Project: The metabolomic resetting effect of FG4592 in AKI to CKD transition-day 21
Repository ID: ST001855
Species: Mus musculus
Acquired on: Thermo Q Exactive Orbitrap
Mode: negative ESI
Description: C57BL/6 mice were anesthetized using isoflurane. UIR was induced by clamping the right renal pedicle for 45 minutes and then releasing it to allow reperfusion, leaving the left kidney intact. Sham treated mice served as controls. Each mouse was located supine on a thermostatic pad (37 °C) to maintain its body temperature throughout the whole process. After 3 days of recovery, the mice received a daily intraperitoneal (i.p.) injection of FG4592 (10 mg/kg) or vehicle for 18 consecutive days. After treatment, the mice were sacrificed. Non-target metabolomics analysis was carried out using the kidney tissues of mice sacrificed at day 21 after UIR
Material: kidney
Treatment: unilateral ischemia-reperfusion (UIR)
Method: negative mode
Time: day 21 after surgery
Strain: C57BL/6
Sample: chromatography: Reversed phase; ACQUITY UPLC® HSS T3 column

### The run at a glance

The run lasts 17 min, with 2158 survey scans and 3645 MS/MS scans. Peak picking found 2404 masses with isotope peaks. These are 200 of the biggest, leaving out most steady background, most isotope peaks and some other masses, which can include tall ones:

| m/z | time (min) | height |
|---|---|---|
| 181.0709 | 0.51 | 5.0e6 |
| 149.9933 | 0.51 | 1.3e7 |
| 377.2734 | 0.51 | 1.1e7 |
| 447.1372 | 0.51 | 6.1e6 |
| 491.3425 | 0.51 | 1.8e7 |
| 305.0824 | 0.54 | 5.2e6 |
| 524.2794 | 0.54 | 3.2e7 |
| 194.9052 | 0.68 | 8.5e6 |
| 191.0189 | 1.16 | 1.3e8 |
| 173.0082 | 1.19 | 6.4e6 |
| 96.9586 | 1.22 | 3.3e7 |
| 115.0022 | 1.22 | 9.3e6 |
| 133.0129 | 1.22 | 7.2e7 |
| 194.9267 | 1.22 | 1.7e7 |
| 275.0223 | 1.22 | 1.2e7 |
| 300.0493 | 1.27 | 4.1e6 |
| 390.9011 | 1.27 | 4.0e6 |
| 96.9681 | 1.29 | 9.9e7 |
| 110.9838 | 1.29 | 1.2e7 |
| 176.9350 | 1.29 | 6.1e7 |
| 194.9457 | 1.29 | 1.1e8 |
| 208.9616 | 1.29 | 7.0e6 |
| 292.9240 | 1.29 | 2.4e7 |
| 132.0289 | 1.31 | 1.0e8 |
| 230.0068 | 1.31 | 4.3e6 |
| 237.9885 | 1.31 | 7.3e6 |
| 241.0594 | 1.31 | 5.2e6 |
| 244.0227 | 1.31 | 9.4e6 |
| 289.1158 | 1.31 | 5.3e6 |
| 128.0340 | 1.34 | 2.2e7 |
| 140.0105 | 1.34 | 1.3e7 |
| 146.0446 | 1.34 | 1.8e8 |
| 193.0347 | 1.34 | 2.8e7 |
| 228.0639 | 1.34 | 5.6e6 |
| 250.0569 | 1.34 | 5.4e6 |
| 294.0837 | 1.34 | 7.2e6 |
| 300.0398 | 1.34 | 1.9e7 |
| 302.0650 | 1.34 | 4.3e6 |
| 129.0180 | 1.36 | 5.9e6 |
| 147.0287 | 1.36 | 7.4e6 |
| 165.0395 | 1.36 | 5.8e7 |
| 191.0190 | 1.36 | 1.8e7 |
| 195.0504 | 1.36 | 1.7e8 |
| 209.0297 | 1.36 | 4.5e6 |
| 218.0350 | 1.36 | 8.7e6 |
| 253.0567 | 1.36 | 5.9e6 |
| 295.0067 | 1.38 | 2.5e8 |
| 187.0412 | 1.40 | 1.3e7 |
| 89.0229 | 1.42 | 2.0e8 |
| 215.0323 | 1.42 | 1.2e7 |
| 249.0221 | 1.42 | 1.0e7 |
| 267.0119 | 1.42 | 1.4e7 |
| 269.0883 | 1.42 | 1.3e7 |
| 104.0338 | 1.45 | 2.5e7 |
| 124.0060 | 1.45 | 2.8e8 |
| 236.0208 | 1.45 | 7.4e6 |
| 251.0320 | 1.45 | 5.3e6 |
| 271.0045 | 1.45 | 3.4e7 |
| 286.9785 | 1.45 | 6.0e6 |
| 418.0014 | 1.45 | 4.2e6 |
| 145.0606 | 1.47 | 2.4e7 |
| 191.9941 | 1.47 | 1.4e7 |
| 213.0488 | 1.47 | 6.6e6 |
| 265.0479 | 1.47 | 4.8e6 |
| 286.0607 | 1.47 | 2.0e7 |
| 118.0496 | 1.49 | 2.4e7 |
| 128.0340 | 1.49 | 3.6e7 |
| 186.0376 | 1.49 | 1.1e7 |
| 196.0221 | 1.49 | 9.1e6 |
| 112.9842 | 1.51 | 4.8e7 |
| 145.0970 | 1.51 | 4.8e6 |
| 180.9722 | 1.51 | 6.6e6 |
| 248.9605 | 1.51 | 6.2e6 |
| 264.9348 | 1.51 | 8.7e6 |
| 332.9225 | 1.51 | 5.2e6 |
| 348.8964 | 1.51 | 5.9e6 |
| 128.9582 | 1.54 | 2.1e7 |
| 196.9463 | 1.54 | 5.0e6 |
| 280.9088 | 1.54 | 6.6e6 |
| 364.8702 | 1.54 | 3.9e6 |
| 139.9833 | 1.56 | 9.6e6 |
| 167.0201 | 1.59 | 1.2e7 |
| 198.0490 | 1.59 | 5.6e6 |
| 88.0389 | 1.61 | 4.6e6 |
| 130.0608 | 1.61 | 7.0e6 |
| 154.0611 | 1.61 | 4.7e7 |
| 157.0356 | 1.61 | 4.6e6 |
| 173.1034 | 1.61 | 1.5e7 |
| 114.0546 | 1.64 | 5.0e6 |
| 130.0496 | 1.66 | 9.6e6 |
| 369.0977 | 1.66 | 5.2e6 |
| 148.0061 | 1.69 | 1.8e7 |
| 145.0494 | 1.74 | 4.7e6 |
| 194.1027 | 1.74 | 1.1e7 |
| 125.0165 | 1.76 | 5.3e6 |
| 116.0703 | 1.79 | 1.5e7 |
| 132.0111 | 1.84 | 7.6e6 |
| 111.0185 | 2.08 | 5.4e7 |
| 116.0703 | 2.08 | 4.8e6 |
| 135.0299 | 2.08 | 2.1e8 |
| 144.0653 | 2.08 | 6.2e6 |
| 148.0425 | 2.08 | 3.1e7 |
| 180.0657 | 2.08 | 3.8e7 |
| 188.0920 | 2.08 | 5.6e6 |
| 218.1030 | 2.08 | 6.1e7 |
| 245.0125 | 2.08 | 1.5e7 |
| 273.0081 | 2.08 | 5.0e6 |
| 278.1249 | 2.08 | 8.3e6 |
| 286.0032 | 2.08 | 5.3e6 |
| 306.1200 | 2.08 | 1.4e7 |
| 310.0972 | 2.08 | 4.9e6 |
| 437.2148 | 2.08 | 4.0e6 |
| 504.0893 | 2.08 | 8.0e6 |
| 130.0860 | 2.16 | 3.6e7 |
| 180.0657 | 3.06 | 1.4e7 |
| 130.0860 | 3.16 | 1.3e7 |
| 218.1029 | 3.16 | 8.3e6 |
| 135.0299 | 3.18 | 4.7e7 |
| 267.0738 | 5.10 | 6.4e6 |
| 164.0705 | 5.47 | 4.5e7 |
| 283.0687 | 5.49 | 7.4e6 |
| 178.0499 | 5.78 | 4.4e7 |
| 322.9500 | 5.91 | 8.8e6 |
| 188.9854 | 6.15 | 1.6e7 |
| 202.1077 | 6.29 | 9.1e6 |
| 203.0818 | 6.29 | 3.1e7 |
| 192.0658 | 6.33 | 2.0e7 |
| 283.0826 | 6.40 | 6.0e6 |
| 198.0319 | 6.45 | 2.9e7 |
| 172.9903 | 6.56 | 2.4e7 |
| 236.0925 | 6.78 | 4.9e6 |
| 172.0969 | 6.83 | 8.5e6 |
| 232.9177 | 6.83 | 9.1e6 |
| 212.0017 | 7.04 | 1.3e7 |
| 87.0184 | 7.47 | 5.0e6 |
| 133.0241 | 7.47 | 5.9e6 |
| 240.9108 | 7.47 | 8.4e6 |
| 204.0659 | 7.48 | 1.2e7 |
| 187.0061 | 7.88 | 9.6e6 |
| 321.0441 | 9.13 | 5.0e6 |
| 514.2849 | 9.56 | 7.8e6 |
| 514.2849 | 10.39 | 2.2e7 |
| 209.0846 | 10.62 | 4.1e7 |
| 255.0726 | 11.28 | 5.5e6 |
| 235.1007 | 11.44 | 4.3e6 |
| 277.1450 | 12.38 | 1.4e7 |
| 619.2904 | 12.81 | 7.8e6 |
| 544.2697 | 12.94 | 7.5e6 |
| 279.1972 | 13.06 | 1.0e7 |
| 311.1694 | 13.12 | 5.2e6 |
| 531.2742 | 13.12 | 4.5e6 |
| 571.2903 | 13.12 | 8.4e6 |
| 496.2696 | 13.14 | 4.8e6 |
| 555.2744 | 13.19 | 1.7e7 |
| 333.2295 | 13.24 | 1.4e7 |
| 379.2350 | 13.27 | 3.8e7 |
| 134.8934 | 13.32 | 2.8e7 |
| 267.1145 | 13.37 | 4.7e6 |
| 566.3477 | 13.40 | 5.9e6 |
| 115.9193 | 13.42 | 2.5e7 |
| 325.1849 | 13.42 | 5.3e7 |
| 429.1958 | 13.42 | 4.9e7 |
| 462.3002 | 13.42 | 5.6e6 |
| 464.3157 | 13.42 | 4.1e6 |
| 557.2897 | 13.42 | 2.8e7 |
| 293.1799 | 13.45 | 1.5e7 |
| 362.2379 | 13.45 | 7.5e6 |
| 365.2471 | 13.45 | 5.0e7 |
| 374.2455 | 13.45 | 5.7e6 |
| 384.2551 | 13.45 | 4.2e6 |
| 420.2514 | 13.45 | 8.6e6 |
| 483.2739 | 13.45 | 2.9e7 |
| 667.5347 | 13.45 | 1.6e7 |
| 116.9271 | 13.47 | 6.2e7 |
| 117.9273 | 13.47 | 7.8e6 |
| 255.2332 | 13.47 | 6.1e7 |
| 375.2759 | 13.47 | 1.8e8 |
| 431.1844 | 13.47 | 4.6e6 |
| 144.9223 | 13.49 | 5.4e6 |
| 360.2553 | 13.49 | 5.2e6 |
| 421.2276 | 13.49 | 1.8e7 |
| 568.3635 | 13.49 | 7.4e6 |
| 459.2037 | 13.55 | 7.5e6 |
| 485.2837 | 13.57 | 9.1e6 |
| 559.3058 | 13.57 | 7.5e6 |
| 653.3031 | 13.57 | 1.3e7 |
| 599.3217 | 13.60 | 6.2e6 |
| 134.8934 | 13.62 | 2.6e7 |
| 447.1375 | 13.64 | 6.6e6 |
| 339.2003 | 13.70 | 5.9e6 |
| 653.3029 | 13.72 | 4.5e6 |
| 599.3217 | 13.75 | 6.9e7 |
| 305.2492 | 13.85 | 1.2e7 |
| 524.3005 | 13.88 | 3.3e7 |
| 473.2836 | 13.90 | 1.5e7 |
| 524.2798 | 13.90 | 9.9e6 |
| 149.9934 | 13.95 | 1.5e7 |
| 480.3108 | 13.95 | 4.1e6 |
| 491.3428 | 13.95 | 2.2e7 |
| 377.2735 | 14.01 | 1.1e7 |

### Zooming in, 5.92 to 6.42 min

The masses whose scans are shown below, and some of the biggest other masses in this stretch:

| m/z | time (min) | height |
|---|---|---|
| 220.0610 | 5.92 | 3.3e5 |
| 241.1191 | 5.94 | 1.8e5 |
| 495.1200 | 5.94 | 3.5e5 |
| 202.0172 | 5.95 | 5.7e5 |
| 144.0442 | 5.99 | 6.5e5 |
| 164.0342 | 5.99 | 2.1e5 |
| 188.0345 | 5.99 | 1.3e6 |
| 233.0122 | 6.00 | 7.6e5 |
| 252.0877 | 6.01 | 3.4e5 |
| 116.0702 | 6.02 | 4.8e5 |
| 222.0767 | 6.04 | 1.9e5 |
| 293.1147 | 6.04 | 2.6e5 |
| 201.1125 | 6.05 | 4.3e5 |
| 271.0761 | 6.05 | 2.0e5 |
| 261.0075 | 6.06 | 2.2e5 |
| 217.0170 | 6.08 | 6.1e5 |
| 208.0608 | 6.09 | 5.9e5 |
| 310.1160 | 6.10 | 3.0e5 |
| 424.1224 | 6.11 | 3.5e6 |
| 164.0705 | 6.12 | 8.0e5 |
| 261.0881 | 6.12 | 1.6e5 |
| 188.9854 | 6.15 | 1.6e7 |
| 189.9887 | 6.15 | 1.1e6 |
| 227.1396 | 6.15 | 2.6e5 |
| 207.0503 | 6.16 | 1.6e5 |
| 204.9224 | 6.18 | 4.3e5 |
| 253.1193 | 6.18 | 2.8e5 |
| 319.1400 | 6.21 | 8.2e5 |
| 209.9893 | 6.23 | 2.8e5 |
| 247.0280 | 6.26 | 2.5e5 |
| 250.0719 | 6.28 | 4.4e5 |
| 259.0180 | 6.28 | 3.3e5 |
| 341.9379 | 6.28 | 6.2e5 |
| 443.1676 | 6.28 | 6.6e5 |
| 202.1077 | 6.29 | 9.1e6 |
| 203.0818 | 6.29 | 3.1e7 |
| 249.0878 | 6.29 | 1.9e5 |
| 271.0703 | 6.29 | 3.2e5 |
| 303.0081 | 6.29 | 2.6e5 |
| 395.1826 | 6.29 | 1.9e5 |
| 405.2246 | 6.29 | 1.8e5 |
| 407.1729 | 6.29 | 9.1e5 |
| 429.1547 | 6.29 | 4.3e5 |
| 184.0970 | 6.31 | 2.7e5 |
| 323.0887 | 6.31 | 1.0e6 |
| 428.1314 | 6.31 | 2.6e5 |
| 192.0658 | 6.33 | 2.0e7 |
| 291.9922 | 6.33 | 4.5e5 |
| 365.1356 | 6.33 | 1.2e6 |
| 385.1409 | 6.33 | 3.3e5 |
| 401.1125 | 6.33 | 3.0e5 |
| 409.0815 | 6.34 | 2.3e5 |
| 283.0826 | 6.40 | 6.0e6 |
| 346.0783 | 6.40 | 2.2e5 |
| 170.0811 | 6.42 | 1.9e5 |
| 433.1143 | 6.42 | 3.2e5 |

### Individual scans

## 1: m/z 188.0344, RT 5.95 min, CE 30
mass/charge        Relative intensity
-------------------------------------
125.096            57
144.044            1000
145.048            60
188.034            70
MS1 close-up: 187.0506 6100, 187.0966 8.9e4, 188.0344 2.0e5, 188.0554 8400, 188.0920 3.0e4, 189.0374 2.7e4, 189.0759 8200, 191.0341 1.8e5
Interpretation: Ion C10H6NO3-, likely [M-H]- of C10H7NO3; structure open.
Peaks:
  188.034 C10H6NO3- precursor
  144.044 C9H6NO- loss of CO2
Chance of each structure for C10H7NO3 [M-H]-:
  Kynurenic acid, O=C(O)c1cc(=O)c2ccccc2[nH]1: 16%
  O=C(O)c1cc2ccccc2[nH]c1=O: 3%
  not listed: 81%

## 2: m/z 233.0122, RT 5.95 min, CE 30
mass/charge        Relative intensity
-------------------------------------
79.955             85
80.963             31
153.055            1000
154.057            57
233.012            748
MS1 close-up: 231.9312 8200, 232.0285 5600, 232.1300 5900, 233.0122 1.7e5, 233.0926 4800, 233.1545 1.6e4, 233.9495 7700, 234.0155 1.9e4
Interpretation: Ion C8H9O6S-, likely [M-H]- of C8H10O6S; structure open. Likely class: Organic sulfuric acids and derivatives.
Peaks:
  233.012 C8H9O6S- precursor
  153.055 C8H9O3- loss of SO3
Chance of each structure for C8H10O6S [M-H]-:
  (2,6-dimethoxyphenyl)oxidanesulfonic acid, COc1cccc(OC)c1OS(=O)(=O)O: 19%
  (2,3-dimethoxyphenyl) hydrogen sulfate, COc1cccc(OS(=O)(=O)O)c1OC: 10%
  not listed: 71%

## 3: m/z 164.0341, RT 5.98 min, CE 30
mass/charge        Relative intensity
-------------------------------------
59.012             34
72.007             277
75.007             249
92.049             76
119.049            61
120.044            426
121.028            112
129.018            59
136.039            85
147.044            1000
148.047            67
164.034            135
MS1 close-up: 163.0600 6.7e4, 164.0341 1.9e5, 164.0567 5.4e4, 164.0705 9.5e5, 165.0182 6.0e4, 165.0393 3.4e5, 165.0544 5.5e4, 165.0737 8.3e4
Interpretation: Neutral losses: CO2 to 120.044. Small ions: 72.007 C2H2NO2-. No formula scored well. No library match. The spectrum may be mixed.

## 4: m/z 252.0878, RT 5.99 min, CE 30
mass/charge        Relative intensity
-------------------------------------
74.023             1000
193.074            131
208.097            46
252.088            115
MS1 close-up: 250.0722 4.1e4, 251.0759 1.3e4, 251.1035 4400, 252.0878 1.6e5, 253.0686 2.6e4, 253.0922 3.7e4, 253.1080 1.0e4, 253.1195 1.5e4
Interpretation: Composition C12H14NO5-; not identified further. Likely class: Carboxylic acids and derivatives.
Peaks:
  252.088 C12H14NO5- precursor
  208.097 C11H14NO3- loss of CO2
  74.023 C2H4NO2-

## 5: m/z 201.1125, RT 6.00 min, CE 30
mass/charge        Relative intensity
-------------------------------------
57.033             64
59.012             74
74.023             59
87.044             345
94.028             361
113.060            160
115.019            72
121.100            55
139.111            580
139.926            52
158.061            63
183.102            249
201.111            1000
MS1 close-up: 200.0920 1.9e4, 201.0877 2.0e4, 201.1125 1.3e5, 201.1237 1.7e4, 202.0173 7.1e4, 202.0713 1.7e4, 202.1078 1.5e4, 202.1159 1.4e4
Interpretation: Ion C10H17O4-, likely [M-H]- of C10H18O4; structure open. Likely class: Fatty Acyls.
Peaks:
  201.111 C10H17O4- precursor
  183.102 C10H15O3- loss of H2O
  139.111 C9H15O- loss of CH2O3
  121.100 C9H13- loss of CH4O4
  113.060 C6H9O2- loss of C4H8O2
  87.044 C4H7O2-
  59.012 C2H3O2-
  57.033 C3H5O-
Chance of each structure for C10H18O4 [M-H]-:
  Sebacic acid, O=C(O)CCCCCCCCC(=O)O: 26%
  2,2,5,5-tetramethylhexanedioic acid, CC(C)(CCC(C)(C)C(=O)O)C(=O)O: 5%
  5-ethyl-2,2-dimethylhexanedioic acid, CCC(CCC(C)(C)C(=O)O)C(=O)O: 4%
  2,2-dimethyl-4-propan-2-ylpentanedioic acid, CC(C)C(CC(C)(C)C(=O)O)C(=O)O: 4%
  2-ethyl-3-methylheptanedioic acid, CCC(C(=O)O)C(C)CCCC(=O)O: 4%
  not listed: 57%

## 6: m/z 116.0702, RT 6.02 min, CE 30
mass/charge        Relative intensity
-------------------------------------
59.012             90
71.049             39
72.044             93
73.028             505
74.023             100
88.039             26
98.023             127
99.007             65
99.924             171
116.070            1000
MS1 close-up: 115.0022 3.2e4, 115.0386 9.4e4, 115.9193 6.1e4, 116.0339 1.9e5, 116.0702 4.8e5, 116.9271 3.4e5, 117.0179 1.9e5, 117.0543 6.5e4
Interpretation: Ion C5H10NO2-, likely [M-H]- of C5H11NO2; structure open. Likely class: Carboxylic acids and derivatives.
Peaks:
  116.070 C5H10NO2- precursor
  88.039 C3H6NO2- loss of C2H4
  74.023 C2H4NO2- loss of C3H6
  73.028 C3H5O2- loss of C2H5N
  72.044 C3H6NO- loss of C2H4O
  71.049 C4H7O- loss of CH3NO
  59.012 C2H3O2- loss of C3H7N
Chance of each structure for C5H11NO2 [M-H]-:
  VALINE, CC(C)C(N)C(=O)O: 10%
  not listed: 90%

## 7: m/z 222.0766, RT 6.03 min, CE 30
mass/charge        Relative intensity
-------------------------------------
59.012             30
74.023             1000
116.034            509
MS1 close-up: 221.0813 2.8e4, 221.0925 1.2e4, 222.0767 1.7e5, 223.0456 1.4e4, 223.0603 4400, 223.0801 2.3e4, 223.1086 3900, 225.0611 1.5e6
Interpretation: Tentative composition C11H12NO4-.
Peaks:
  116.034 C4H6NO3-
  74.023 C2H4NO2-

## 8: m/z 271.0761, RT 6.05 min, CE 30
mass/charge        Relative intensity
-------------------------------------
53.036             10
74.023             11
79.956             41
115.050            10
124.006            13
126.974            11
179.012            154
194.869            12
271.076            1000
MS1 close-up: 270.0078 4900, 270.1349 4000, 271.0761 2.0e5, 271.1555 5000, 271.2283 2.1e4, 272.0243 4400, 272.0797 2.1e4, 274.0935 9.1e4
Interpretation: Small ions: 74.023 C2H4NO2-. Candidate ion formulas, none certain: C11H15N2O4S-, score 0.35. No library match.

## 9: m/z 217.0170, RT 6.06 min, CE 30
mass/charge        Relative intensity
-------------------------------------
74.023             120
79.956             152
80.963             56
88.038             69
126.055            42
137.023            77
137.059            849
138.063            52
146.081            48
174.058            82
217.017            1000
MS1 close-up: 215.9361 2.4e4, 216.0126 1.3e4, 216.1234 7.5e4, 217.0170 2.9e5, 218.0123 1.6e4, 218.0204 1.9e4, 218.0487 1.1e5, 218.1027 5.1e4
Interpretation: Ion C8H9O5S-, likely [M-H]- of C8H10O5S; structure open. Likely class: Organic sulfuric acids and derivatives.
Peaks:
  217.017 C8H9O5S- precursor
  137.059 C8H9O2- loss of SO3
  137.023 C7H5O3- loss of CH4O2S
  80.963 HO3S-
Chance of each structure for C8H10O5S [M-H]-:
  2-methoxy-4-methylphenol sulfate, COc1cc(C)ccc1OS(=O)(=O)O: 12%
  (5-ethyl-2-hydroxyphenyl)oxidanesulfonic acid, CCc1ccc(O)c(OS(=O)(=O)O)c1: 10%
  Tyrosol 4-sulfate, O=S(=O)(O)Oc1ccc(CCO)cc1: 4%
  (4-ethyl-2-hydroxyphenyl) hydrogen sulfate, CCc1ccc(OS(=O)(=O)O)c(O)c1 (in silico): 3%
  not listed: 71%

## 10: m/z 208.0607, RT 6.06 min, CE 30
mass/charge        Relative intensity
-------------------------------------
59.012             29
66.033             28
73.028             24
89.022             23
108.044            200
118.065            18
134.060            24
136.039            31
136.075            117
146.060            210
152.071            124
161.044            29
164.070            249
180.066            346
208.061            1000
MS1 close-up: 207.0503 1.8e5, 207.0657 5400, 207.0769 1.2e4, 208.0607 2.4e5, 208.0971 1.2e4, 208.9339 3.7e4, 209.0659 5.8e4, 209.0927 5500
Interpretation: Ion C10H10NO4-, likely [M-H]- of C10H11NO4; structure open.
Peaks:
  208.061 C10H10NO4- precursor
  180.066 C9H10NO3- loss of CO
  164.070 C9H10NO2- loss of CO2
  152.071 C8H10NO2- loss of C2O2
  146.060 C9H8NO- loss of CH2O3
  136.075 C8H10NO- loss of C2O3
  136.039 C7H6NO2- loss of C3H4O2
  134.060 C8H8NO- loss of C2H2O3
  118.065 C8H8N- loss of C2H2O4
  108.044 C6H6NO-
  89.022 C3H5O3-
  73.028 C3H5O2-
  66.033 C4H4N-
  59.012 C2H3O2-

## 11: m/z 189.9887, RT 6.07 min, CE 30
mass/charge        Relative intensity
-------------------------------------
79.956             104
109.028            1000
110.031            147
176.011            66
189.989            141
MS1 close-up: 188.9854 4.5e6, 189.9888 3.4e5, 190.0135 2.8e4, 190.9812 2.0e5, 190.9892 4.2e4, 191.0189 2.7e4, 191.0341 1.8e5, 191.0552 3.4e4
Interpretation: Ion C6H5O5S-, likely [M-H]- of C6H6O5S; structure open. The selected precursor is its M+1 isotope peak.

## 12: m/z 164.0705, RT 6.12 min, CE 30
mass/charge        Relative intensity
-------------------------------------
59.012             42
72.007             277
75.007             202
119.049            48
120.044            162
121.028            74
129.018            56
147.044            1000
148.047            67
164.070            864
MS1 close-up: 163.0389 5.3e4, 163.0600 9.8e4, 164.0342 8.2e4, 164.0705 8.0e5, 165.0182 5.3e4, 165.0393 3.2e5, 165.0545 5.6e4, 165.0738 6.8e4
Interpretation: Tentative: Phenylalanine (C9H11NO2, [M-H]-), c1cccc(CC(N)C(=O)O)c1, or a close isomer.
Peaks:
  164.070 C9H10NO2- precursor
  147.044 C9H7O2- loss of NH3
  121.028 C7H5O2- loss of C2H5N
  119.049 C8H7O- loss of CH3NO
  72.007 C2H2NO2- loss of C7H8

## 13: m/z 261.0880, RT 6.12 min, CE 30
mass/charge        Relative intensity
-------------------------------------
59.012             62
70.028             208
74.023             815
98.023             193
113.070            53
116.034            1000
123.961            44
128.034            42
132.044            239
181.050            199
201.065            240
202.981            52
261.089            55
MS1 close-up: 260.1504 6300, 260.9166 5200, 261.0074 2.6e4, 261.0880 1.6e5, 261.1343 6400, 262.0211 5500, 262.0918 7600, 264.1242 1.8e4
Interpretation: Composition C13H13N2O4-; not identified further.
Peaks:
  201.065 C11H9N2O2- loss of C2H4O2
  181.050 C9H9O4- loss of C4H4N2
  132.044 C8H6NO-
  128.034 C5H6NO3-
  116.034 C4H6NO3-
  113.070 C5H9N2O-
  98.023 C4H4NO2-
  74.023 C2H4NO2-
  70.028 C3H4NO-
  59.012 C2H3O2-

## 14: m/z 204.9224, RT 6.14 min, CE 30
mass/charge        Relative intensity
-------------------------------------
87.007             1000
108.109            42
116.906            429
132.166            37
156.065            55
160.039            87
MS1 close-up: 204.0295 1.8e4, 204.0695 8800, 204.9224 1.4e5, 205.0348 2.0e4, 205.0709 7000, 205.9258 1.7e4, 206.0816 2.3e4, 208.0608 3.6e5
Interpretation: Composition C4H4Cl3O3-; not identified further.
Peaks:
  116.906 CCl3- loss of C3H4O3
  87.007 C3H3O3-

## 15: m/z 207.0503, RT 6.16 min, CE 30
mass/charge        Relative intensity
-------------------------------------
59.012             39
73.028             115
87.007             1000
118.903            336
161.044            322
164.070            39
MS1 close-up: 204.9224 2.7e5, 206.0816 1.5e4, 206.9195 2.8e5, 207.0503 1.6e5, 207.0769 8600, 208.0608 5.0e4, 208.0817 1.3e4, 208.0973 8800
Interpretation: Composition C7H11O7-; not identified further.
Peaks:
  161.044 C6H9O5- loss of CH2O2
  87.007 C3H3O3-
  73.028 C3H5O2-

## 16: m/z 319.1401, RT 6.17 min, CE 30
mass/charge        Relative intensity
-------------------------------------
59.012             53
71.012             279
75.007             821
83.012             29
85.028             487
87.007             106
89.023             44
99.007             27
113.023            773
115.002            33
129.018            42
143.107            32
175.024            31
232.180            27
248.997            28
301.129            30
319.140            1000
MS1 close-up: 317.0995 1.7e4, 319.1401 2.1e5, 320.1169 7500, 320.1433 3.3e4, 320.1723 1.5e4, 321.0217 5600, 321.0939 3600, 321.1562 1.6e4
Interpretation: Ion C14H23O8-, likely [M-H]- of C14H24O8; structure open.
Peaks:
  319.140 C14H23O8- precursor
  129.018 C5H5O4-
  115.002 C4H3O4-
  113.023 C5H5O3-
  89.023 C3H5O3-
  87.007 C3H3O3-
  85.028 C4H5O2-
  75.007 C2H3O3-
  71.012 C3H3O2-
  59.012 C2H3O2-

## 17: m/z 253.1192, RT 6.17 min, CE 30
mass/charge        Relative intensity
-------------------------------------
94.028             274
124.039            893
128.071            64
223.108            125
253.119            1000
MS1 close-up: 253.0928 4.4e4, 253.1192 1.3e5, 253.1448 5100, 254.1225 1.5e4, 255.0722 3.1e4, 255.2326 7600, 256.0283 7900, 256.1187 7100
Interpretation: Ion C12H17N2O4-, likely [M-H]- of C12H18N2O4; structure open.
Peaks:
  253.119 C12H17N2O4- precursor
  223.108 C11H15N2O3- loss of CH2O
  128.071 C6H10NO2-
  124.039 C6H6NO2-
  94.028 C5H4NO-
Chance of each structure for C12H18N2O4 [M-H]-:
  pyrraline, NC(CCCCn1c(C=O)ccc1CO)C(=O)O: 23%
  Pyridosine, Cc1cc(=O)c(O)cn1CCCCC(N)C(=O)O: 6%
  NC(CCCC[n+]1cc([O-])cc(CO)c1)C(=O)O: 3%
  CCCCC(Nn1c(C=O)ccc1CO)C(=O)O: 3%
  not listed: 65%

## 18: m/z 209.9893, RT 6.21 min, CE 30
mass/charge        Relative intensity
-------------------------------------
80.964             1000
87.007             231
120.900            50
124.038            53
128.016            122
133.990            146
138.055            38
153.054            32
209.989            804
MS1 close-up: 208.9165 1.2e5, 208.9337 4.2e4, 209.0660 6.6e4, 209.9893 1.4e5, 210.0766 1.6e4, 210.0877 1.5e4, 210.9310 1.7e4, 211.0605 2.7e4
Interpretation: Ion C5H8NO4S2-, likely [M-H]- of C5H9NO4S2; structure open.
Peaks:
  209.989 C5H8NO4S2- precursor
  133.990 C3H4NO3S- loss of C2H4OS
  128.016 C5H6NOS- loss of H2O3S
  87.007 C3H3O3-
  80.964 HO3S-

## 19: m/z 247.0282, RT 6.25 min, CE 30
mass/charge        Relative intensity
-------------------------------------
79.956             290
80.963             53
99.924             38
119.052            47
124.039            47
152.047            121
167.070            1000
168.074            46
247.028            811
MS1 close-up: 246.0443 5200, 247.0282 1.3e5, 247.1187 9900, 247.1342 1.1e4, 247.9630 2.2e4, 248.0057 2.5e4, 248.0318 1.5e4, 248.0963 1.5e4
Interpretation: Ion C9H11O6S-, likely [M-H]- of C9H12O6S; structure open.
Peaks:
  247.028 C9H11O6S- precursor
  167.070 C9H11O3- loss of SO3
  80.963 HO3S-

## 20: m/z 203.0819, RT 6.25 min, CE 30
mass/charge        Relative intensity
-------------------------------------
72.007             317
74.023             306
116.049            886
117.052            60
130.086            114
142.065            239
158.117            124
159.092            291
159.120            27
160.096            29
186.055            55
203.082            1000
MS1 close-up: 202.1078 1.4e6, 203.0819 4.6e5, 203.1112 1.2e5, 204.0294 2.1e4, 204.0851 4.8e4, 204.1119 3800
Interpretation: [M-H]-, C11H12N2O2, NC(Cc1c[nH]c2ccccc12)C(=O)O, Tryptophan [level 2] Regioisomers cannot be ruled out by MS2.
Peaks:
  203.082 C11H11N2O2- precursor
  186.055 C11H8NO2- loss of NH3
  159.092 C10H11N2- loss of CO2
  142.065 C10H8N- loss of CH3NO2
  116.049 C8H6N- (*c1c[nH]c2ccccc12)
  74.023 C2H4NO2- glycinate
  72.007 C2H2NO2-

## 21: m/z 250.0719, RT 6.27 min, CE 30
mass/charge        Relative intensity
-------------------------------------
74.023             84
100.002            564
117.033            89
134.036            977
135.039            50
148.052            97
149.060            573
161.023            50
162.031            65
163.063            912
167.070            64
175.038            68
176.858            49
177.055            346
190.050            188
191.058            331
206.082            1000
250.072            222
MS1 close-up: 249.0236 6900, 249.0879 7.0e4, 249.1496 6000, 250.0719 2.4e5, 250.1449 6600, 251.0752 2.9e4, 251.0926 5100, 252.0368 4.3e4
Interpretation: Composition C12H12NO5-; not identified further.
Peaks:
  250.072 C12H12NO5- precursor
  206.082 C11H12NO3- loss of CO2
  190.050 C10H8NO3- loss of C2H4O2
  177.055 C10H9O3- loss of C2H3NO2
  175.038 C10H7O3- loss of C2H5NO2
  167.070 C9H11O3- loss of C3HNO2
  161.023 C9H5O3- loss of C3H7NO2
  149.060 C9H9O2-
  117.033 C8H5O-
  100.002 C3H2NO3-
  74.023 C2H4NO2-

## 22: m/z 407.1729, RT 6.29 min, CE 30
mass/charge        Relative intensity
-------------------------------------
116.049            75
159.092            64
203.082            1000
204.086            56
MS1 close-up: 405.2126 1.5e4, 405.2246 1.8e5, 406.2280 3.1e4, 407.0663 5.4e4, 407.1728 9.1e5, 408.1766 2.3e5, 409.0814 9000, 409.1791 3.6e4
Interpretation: Composition C22H23N4O4-; not identified further.
Peaks:
  203.082 C11H11N2O2-
  159.092 C10H11N2-
  116.049 C8H6N-

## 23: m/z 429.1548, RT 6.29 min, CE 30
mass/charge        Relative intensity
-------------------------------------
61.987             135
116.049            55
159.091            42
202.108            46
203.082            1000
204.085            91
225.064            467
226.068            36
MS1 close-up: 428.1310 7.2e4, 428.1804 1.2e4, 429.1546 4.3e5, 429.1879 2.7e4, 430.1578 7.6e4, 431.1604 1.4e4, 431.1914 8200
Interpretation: Composition C22H22N4NaO4-; not identified further. Another ion of the same compound would help confirm this.
Peaks:
  202.108 C9H16NO4-
  159.091 C10H11N2-
  116.049 C8H6N-

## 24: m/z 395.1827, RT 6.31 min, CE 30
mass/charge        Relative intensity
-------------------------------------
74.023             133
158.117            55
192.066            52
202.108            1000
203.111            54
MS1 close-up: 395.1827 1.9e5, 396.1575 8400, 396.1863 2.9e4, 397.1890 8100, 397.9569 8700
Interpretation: Small ions: 74.023 C2H4NO2-. Candidate ion formulas, none certain: C16H31N2O7S-, score 0.09. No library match.

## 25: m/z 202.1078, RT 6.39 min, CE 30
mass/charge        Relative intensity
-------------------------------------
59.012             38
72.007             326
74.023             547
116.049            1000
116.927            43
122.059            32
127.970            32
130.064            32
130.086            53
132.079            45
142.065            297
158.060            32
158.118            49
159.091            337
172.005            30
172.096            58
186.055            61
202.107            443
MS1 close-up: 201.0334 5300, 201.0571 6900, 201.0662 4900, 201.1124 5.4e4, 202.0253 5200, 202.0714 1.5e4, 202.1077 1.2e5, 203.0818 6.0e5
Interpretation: Ion C9H16NO4-, likely [M-H]- of C9H17NO4; structure open.
Peaks:
  202.107 C9H16NO4- precursor
  172.096 C8H14NO3- loss of CH2O
  158.118 C8H16NO2- loss of CO2
  130.086 C6H12NO2- loss of C3H4O2
  116.049 C8H6N-
  74.023 C2H4NO2-
  72.007 C2H2NO2-

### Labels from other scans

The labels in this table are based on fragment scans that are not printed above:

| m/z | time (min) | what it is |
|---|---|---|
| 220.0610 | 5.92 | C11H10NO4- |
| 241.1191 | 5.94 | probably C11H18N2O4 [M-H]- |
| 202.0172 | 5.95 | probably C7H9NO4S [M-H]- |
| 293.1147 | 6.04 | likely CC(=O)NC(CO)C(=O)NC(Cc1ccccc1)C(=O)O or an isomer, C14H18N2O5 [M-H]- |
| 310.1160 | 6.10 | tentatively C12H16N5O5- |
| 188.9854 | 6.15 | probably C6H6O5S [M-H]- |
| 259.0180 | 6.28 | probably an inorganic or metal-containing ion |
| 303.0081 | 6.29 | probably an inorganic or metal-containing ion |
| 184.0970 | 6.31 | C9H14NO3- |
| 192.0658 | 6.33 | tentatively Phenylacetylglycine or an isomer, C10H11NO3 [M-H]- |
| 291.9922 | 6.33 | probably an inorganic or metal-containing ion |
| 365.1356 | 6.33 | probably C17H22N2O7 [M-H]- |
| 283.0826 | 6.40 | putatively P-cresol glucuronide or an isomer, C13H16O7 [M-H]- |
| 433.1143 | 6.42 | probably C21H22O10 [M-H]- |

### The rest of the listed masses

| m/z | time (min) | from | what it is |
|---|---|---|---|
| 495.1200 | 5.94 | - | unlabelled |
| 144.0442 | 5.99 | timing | probably an in-source fragment of the molecule that gives 188.0345 (C10H7NO3) |
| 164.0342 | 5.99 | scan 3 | unlabelled |
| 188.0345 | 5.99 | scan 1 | probably C10H7NO3 [M-H]- |
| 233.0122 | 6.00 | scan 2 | probably C8H10O6S [M-H]- |
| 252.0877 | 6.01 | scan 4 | C12H14NO5- |
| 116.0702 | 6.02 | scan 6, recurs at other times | probably C5H11NO2 [M-H]- (perhaps background, or a peak's tail) |
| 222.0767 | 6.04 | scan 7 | tentatively C11H12NO4- |
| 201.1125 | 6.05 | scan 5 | probably C10H18O4 [M-H]- |
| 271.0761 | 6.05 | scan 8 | unlabelled |
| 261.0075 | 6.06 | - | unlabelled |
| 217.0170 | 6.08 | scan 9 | probably C8H10O5S [M-H]- |
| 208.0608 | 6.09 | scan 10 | probably C10H11NO4 [M-H]- |
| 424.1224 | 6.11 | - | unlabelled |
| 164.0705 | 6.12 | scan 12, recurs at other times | tentatively Phenylalanine or an isomer, C9H11NO2 [M-H]- (perhaps background, or a peak's tail) |
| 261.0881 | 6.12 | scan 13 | C13H13N2O4- |
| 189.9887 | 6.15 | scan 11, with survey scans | probably an isotope peak of 188.9854 |
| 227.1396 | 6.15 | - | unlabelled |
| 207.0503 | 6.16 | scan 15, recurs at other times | C7H11O7- (perhaps background, or a peak's tail) |
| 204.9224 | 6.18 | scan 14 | C4H4Cl3O3- |
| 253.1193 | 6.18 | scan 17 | probably C12H18N2O4 [M-H]- |
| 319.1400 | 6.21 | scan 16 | probably C14H24O8 [M-H]- |
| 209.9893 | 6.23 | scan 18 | probably C5H9NO4S2 [M-H]- |
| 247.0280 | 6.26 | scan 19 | probably C9H12O6S [M-H]- |
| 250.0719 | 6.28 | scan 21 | C12H12NO5- |
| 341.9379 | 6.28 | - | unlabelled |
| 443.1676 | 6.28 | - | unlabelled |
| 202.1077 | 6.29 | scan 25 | probably C9H17NO4 [M-H]- |
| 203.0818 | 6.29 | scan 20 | putatively Tryptophan, C11H12N2O2 [M-H]- |
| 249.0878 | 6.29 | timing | probably [M+HCOO]- of the molecule that gives 203.0818 (putatively Tryptophan) |
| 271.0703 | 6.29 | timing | probably [M-H+HCOONa]- of the molecule that gives 203.0818 (putatively Tryptophan) |
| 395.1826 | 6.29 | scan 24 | unlabelled |
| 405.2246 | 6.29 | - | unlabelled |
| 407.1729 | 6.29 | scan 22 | C22H23N4O4- |
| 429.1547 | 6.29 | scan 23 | probably C22H22N4NaO4- |
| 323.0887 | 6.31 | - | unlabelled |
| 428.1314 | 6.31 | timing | probably [M+NO3]- of the molecule that gives 365.1356 (C17H22N2O7) |
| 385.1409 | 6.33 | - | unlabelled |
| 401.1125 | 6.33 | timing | probably [M+Cl]- of the molecule that gives 365.1356 (C17H22N2O7) |
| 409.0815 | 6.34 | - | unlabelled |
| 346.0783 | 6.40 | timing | probably [M+NO3]- of the molecule that gives 283.0826 (putatively P-cresol glucuronide or an isomer) |
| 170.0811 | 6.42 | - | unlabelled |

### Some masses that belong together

- At 5.99 min, 2 masses probably come from one molecule, C10H7NO3: 188.0345 [M-H]- and 144.0442 fragment.
- At 6.29 min, 3 masses probably come from one molecule, putatively Tryptophan (C11H12N2O2): 203.0818 [M-H]-, 249.0878 [M+HCOO]- and 271.0703 [M-H+HCOONa]-.
- At 6.33 min, 3 masses probably come from one molecule, C17H22N2O7: 365.1356 [M-H]-, 401.1125 [M+Cl]- and 428.1314 [M+NO3]-.
- At 6.40 min, 2 masses probably come from one molecule, putatively P-cresol glucuronide or an isomer (C13H16O7): 283.0826 [M-H]- and 346.0783 [M+NO3]-.